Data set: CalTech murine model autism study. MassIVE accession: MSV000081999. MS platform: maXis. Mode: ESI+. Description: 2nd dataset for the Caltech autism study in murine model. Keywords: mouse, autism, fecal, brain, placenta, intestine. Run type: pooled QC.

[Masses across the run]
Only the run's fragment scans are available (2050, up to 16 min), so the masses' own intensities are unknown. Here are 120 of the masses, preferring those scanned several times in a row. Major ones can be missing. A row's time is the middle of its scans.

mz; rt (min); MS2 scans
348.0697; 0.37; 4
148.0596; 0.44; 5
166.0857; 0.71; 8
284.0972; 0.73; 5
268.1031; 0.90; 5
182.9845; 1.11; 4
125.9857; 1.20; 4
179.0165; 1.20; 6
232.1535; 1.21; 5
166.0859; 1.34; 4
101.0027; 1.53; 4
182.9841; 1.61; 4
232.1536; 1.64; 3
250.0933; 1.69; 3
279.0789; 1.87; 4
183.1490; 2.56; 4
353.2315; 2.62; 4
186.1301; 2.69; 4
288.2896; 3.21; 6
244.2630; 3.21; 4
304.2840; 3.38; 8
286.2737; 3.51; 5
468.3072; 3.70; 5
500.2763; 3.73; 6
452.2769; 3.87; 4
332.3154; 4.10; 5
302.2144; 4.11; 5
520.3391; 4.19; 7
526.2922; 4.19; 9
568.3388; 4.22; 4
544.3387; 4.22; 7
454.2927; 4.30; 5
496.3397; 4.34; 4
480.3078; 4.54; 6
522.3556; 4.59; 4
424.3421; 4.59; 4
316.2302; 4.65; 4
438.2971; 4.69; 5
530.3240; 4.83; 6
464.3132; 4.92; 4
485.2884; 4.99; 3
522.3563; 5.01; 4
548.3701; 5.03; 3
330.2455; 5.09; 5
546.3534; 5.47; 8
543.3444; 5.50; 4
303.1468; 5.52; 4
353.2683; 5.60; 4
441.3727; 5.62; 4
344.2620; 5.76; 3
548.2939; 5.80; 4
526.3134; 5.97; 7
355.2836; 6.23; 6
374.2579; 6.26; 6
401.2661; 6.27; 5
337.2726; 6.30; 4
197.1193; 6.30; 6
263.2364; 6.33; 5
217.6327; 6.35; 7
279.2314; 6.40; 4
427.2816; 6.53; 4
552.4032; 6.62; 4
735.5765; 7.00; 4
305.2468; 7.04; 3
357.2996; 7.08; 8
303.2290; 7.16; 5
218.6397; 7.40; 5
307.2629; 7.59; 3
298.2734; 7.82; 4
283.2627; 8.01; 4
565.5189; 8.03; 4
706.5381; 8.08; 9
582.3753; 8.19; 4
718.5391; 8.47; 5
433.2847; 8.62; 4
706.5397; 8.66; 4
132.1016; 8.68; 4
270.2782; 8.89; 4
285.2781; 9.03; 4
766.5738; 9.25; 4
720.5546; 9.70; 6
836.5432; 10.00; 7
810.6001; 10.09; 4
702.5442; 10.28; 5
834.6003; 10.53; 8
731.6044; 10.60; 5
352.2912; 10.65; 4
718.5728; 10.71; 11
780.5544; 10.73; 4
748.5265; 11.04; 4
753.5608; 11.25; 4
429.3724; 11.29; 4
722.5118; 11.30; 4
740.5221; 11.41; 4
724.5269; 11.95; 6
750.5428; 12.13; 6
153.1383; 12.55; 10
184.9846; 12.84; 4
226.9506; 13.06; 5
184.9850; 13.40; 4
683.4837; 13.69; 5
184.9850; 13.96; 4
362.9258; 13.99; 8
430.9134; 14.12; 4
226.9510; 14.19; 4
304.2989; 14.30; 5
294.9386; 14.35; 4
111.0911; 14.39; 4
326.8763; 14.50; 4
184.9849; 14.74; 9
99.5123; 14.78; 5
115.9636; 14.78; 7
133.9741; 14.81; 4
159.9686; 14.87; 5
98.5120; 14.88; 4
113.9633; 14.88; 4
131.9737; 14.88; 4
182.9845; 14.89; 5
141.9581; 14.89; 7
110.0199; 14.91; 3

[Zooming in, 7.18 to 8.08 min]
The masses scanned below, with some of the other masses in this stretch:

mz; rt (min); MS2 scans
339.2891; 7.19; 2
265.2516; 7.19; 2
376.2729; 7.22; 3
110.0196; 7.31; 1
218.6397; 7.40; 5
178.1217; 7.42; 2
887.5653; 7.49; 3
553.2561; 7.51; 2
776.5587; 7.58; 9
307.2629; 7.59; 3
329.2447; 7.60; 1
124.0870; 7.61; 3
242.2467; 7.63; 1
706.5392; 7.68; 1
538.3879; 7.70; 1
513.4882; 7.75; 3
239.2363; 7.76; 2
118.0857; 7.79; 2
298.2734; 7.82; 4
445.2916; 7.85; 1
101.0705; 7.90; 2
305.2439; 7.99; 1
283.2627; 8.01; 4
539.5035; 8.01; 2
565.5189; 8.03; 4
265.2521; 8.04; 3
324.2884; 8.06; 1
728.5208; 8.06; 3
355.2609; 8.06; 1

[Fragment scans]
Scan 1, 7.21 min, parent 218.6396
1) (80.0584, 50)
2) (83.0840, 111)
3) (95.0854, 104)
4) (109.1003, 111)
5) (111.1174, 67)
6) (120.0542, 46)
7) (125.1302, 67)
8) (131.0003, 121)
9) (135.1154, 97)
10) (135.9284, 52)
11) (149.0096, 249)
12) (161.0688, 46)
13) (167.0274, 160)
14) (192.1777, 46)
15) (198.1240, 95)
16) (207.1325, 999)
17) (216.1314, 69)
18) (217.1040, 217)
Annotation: Unassigned.

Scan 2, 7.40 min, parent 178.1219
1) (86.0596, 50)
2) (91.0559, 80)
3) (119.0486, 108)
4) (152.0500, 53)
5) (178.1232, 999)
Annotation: C11H16NO+; most likely C11H15NO as [M+H]+. No structure assigned.
Fragment ions:
178.1232 C11H16NO+ precursor
119.0486 C8H7O+ (C3H9N lost)
86.0596 C4H8NO+ (C7H8 lost)
Possible structures for C11H15NO [M+H]+ (probability):
3-methyl-N-propylbenzamide, CCCNC(=O)c1cccc(C)c1 24%
not listed 76%

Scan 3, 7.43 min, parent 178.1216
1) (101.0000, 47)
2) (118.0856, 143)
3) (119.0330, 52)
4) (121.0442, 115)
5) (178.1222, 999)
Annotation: The ion is C11H16NO+. This scan alone may not settle the call.

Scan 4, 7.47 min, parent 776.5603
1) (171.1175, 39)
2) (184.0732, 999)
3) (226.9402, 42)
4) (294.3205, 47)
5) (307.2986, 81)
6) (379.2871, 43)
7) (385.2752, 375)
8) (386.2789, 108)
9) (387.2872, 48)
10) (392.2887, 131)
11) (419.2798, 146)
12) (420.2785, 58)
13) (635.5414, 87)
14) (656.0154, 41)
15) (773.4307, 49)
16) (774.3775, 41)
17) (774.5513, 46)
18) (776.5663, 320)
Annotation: The ion is C45H79NO7P+. Likely class: Glycerophospholipids.
Fragment ions:
776.5663 C45H79NO7P+ precursor
387.2872 C25H39O3+
385.2752 C28H35N+•
307.2986 C21H39O+
184.0732 C5H15NO4P+

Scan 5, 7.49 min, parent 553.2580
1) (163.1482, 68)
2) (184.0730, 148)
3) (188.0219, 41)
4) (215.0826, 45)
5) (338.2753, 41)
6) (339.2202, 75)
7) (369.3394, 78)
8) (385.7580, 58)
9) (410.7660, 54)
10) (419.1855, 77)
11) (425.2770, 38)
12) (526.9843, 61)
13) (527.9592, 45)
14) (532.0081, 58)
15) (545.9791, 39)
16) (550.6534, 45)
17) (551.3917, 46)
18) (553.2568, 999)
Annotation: Small ions: 163.1482 C12H19+.

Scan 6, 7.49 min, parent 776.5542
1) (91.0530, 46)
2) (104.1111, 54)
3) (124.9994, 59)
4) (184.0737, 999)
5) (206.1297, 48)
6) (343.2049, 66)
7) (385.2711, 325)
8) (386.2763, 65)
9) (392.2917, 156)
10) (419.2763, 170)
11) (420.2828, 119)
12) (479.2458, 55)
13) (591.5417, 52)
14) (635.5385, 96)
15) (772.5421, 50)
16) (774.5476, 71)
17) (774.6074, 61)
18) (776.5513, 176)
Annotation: The ion is C45H79NO7P+. Likely class: Glycerophospholipids. This scan alone may not settle the call.
Fragment ions:
635.5385 C43H71O3+
392.2917 C20H43NO4P+
385.2711 C18H42O6P+
343.2049 C25H27O+
184.0737 C5H15NO4P+
124.9994 C2H6O4P+

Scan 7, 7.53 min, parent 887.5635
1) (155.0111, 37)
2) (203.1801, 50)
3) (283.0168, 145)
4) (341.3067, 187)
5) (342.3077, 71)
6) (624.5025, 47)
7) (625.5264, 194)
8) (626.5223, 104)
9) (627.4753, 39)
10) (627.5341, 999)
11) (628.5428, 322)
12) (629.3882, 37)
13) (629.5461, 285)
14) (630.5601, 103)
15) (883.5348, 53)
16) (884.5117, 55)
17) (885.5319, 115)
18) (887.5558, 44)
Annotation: Probably PI 38:4, C47H83O13P, as [M+H]+.
Fragment ions:
887.5558 C47H84O13P+ precursor
628.5428 C41H72O4+•
627.5341 C41H71O4+

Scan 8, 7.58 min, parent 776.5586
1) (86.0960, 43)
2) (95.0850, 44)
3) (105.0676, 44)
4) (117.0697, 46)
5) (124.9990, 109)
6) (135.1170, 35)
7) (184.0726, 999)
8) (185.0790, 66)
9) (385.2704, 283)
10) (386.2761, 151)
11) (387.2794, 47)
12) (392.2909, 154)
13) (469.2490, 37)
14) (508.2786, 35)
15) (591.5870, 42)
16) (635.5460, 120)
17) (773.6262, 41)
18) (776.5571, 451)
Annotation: The ion is C45H79NO7P+. Likely class: Glycerophospholipids.
Fragment ions:
776.5571 C45H79NO7P+ precursor
591.5870 C43H75+
392.2909 C20H43NO4P+
385.2704 C18H42O6P+
184.0726 C5H15NO4P+
124.9990 C2H6O4P+
117.0697 C9H9+
95.0850 C7H11+
86.0960 C5H12N+

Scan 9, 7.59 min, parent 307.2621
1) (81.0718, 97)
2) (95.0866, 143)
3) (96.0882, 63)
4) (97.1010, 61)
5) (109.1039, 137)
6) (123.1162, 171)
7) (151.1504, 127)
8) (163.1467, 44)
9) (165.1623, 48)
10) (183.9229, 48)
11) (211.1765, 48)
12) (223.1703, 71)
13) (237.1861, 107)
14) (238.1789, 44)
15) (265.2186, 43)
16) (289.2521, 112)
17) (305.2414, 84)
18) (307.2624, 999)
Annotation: The ion is C20H35O2+.

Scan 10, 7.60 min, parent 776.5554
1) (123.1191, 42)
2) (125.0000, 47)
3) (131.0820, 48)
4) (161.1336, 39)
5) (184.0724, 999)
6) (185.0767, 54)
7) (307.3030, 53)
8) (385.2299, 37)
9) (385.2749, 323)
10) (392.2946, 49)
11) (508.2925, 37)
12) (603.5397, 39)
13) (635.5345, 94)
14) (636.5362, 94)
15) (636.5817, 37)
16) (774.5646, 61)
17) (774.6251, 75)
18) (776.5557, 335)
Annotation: The ion is C45H79NO7P+. Likely class: Glycerophospholipids.
Fragment ions:
776.5557 C45H79NO7P+ precursor
636.5362 C42H70NO3+
392.2946 C27H38NO+
385.2749 C28H35N+•
184.0724 C5H15NO4P+
125.0000 C2H6O4P+

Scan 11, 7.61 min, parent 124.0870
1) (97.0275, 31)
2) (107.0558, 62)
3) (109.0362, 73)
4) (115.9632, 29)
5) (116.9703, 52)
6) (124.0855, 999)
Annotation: The ion is C6H10N3+. This scan alone may not settle the call.

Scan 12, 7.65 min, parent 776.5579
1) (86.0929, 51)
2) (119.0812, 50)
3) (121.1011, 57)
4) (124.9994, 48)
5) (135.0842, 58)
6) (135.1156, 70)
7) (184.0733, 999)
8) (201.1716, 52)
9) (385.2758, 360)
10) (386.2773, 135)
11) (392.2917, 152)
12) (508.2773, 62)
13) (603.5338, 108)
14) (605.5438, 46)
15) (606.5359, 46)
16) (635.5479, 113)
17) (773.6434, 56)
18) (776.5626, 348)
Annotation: The ion is C45H79NO7P+. Likely class: Glycerophospholipids.
Fragment ions:
776.5626 C45H79NO7P+ precursor
603.5338 C39H71O4+
392.2917 C20H43NO4P+
385.2758 C28H35N+•
184.0733 C5H15NO4P+
135.1156 C10H15+
124.9994 C2H6O4P+
121.1011 C9H13+

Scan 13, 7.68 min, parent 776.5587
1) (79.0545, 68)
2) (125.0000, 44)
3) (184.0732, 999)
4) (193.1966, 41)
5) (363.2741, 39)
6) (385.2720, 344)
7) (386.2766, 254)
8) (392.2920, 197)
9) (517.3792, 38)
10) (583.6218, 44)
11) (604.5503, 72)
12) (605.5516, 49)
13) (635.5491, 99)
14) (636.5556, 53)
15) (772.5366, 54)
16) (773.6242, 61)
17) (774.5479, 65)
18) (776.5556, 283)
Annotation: The ion is C45H79NO7P+. Likely class: Glycerophospholipids.
Fragment ions:
776.5556 C45H79NO7P+ precursor
635.5491 C40H76O3P+
392.2920 C20H43NO4P+
184.0732 C5H15NO4P+
125.0000 C2H6O4P+
79.0545 C6H7+

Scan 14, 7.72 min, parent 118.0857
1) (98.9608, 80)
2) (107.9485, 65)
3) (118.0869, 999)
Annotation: Tentative composition C5H12NO2+. This scan alone may not settle the call.

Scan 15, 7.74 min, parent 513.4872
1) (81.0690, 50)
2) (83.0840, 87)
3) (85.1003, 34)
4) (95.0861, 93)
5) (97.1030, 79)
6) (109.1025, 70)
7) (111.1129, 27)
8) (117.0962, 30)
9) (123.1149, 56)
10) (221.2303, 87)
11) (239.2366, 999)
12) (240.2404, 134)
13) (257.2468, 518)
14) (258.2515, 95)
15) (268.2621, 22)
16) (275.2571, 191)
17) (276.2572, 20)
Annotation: Tentative composition C32H65O4+. This scan alone may not settle the call.
Fragment ions:
275.2571 C16H35O3+
257.2468 C16H33O2+
239.2366 C16H31O+
95.0861 C7H11+
81.0690 C6H9+

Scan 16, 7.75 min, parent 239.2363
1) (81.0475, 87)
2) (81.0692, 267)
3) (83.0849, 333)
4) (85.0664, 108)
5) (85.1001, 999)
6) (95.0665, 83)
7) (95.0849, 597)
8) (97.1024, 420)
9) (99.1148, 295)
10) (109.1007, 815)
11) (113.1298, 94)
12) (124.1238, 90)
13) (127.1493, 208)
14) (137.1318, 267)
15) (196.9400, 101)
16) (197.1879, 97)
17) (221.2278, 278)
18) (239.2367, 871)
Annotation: [M+H-H2O]+ of C16H32O2; a weak lead is Palmitic acid, CCCCCCCCCCCCCCCC(=O)O or something close to it. Likely class: Fatty Acyls. This scan alone may not settle the call.
Fragment ions:
239.2367 C16H31O+ precursor
137.1318 C10H17+
109.1007 C8H13+
95.0849 C7H11+
85.1001 C6H13+
83.0849 C6H11+
81.0692 C6H9+

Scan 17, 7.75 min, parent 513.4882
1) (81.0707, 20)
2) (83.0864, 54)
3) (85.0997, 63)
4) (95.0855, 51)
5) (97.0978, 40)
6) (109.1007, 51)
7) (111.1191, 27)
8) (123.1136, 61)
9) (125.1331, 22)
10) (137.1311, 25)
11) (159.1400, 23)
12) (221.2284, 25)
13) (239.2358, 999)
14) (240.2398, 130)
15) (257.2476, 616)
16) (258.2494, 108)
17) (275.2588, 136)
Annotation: Elutes with scan 16, and together they fit one molecule, C16H32O2, as [M+H-H2O]+ there and [2M+H]+ here. That would make the ion C32H65O4+.
Fragment ions:
257.2476 C16H33O2+
239.2358 C16H31O+
109.1007 C8H13+
95.0855 C7H11+

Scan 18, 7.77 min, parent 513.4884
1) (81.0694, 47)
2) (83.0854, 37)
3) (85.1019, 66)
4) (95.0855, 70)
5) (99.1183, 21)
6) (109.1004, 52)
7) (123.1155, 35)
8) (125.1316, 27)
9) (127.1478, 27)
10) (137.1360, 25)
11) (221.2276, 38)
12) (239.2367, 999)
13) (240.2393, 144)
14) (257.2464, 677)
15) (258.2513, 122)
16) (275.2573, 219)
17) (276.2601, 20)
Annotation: Elutes with scan 16, and the two masses fit one molecule, C16H32O2, as [M+H-H2O]+ there and [2M+H]+ here. That would make the ion C32H65O4+.
Fragment ions:
275.2573 C16H35O3+
257.2464 C16H33O2+
239.2367 C16H31O+
109.1004 C8H13+
95.0855 C7H11+
85.1019 C6H13+
81.0694 C6H9+

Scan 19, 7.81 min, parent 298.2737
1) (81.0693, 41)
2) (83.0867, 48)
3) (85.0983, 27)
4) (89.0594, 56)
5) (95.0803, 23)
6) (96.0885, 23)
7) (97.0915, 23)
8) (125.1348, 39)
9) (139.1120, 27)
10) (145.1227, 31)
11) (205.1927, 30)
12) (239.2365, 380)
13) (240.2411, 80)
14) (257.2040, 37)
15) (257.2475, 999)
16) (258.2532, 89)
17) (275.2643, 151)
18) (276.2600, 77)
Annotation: The ion is C18H36NO2+.
Fragment ions:
257.2475 C16H33O2+ (C2H3N lost)
239.2365 C16H31O+ (C2H5NO lost)
81.0693 C6H9+

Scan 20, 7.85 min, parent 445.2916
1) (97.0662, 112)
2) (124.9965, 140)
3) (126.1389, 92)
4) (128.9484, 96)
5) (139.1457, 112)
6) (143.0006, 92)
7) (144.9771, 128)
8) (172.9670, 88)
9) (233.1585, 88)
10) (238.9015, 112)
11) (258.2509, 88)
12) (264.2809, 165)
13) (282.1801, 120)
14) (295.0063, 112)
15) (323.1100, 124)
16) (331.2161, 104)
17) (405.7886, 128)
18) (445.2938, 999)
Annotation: Tentative composition C25H42NaO5+. This ion alone may not settle the call.

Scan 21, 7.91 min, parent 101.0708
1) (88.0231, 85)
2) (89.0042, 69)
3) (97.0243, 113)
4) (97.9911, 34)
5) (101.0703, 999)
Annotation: C4H9N2O+; most likely C4H8N2O as [M+H]+. No structure assigned.

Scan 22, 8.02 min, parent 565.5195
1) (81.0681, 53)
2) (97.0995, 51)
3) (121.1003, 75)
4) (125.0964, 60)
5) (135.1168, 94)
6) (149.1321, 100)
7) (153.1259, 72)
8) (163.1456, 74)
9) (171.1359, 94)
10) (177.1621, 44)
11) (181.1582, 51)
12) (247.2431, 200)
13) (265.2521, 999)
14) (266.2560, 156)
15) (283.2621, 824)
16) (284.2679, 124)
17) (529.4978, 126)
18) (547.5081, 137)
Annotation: The ion is C36H69O4+. Likely class: Fatty Acyls.
Fragment ions:
547.5081 C36H67O3+ (H2O lost)
529.4978 C36H65O2+ (2 H2O lost)
283.2621 C18H35O2+
265.2521 C18H33O+
181.1582 C12H21O+
149.1321 C11H17+
135.1168 C10H15+
125.0964 C8H13O+
121.1003 C9H13+

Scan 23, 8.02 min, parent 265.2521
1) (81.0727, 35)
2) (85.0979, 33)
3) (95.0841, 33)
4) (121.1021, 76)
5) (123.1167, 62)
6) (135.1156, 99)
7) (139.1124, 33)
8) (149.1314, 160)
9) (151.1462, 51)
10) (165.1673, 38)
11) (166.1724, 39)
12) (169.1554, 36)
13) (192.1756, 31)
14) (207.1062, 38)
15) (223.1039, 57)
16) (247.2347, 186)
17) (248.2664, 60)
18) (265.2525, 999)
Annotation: The ion is C18H33O+.

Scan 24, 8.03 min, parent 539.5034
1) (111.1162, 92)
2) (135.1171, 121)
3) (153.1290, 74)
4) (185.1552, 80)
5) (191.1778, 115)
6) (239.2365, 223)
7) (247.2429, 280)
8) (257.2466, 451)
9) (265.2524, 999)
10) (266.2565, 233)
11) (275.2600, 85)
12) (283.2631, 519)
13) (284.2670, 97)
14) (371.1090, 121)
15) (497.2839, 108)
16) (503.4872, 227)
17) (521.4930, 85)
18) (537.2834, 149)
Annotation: The ion is C34H67O4+. This scan alone may not settle the call.
Fragment ions:
521.4930 C34H65O3+ (H2O lost)
283.2631 C18H35O2+
265.2524 C18H33O+
257.2466 C16H33O2+
239.2365 C16H31O+
135.1171 C10H15+
111.1162 C8H15+

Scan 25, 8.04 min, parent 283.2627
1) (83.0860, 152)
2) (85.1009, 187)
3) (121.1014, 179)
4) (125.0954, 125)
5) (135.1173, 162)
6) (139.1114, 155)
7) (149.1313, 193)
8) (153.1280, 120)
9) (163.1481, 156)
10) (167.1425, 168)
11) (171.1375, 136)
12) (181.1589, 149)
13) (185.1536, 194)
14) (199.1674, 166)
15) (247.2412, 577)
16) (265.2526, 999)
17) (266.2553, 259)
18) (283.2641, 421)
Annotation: The ion is C18H35O2+.
Fragment ions:
283.2641 C18H35O2+ precursor
265.2526 C18H33O+ (H2O lost)
247.2412 C18H31+ (2 H2O lost)
185.1536 C11H21O2+ (C7H14 lost)
181.1589 C12H21O+
171.1375 C10H19O2+
167.1425 C11H19O+
153.1280 C10H17O+
149.1313 C11H17+
139.1114 C9H15O+
135.1173 C10H15+
125.0954 C8H13O+
121.1014 C9H13+
85.1009 C6H13+
83.0860 C6H11+

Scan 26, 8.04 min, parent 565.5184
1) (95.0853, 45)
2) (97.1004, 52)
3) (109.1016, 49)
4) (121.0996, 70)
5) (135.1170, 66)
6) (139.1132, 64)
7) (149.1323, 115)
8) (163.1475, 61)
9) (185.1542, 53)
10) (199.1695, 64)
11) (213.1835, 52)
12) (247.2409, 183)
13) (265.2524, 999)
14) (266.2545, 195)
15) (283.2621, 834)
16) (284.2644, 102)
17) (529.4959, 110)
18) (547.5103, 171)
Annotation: The ion is C36H69O4+. Likely class: Fatty Acyls.
Fragment ions:
529.4959 C36H65O2+ (2 H2O lost)
283.2621 C18H35O2+
265.2524 C18H33O+
247.2409 C18H31+
213.1835 C13H25O2+
199.1695 C12H23O2+
185.1542 C11H21O2+
163.1475 C12H19+
149.1323 C11H17+
135.1170 C10H15+
109.1016 C8H13+
97.1004 C7H13+
95.0853 C7H11+

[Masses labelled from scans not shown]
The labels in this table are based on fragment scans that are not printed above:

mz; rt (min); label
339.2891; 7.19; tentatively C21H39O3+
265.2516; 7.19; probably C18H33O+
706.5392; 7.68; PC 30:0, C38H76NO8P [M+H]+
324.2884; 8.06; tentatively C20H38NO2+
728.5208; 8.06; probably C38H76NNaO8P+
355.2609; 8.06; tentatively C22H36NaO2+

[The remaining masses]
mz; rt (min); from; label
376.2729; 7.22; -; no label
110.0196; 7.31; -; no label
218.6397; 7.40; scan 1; no label
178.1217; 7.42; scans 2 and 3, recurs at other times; probably C11H15NO [M+H]+ (perhaps background, or a peak's tail)
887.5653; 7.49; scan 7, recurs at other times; likely PI 38:4, C47H83O13P [M+H]+ (perhaps background, or a peak's tail)
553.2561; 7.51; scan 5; no label
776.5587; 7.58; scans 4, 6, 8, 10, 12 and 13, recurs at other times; C45H79NO7P+ (perhaps background, or a peak's tail)
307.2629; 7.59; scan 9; probably C20H35O2+
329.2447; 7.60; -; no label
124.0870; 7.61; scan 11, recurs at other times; probably C6H10N3+ (perhaps background, or a peak's tail)
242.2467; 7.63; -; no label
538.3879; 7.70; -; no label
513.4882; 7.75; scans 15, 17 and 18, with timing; probably [2M+H]+ of the molecule that gives 239.2363 (tentatively Palmitic acid or an isomer)
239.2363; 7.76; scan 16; tentatively Palmitic acid or an isomer, C16H32O2 [M+H-H2O]+
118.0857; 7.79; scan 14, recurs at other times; tentatively C5H12NO2+ (perhaps background, or a peak's tail)
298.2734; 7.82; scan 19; C18H36NO2+
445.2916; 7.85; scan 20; tentatively C25H42NaO5+
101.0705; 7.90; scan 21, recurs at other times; probably C4H8N2O [M+H]+ (perhaps background, or a peak's tail)
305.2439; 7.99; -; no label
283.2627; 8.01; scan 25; C18H35O2+
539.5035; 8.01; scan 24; probably C34H67O4+
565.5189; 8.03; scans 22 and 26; C36H69O4+
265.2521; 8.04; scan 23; probably C18H33O+

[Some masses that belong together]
- At 7.76 min, 2 masses probably come from one molecule, tentatively Palmitic acid or an isomer (C16H32O2): 239.2363 [M+H-H2O]+ and 513.4882 [2M+H]+.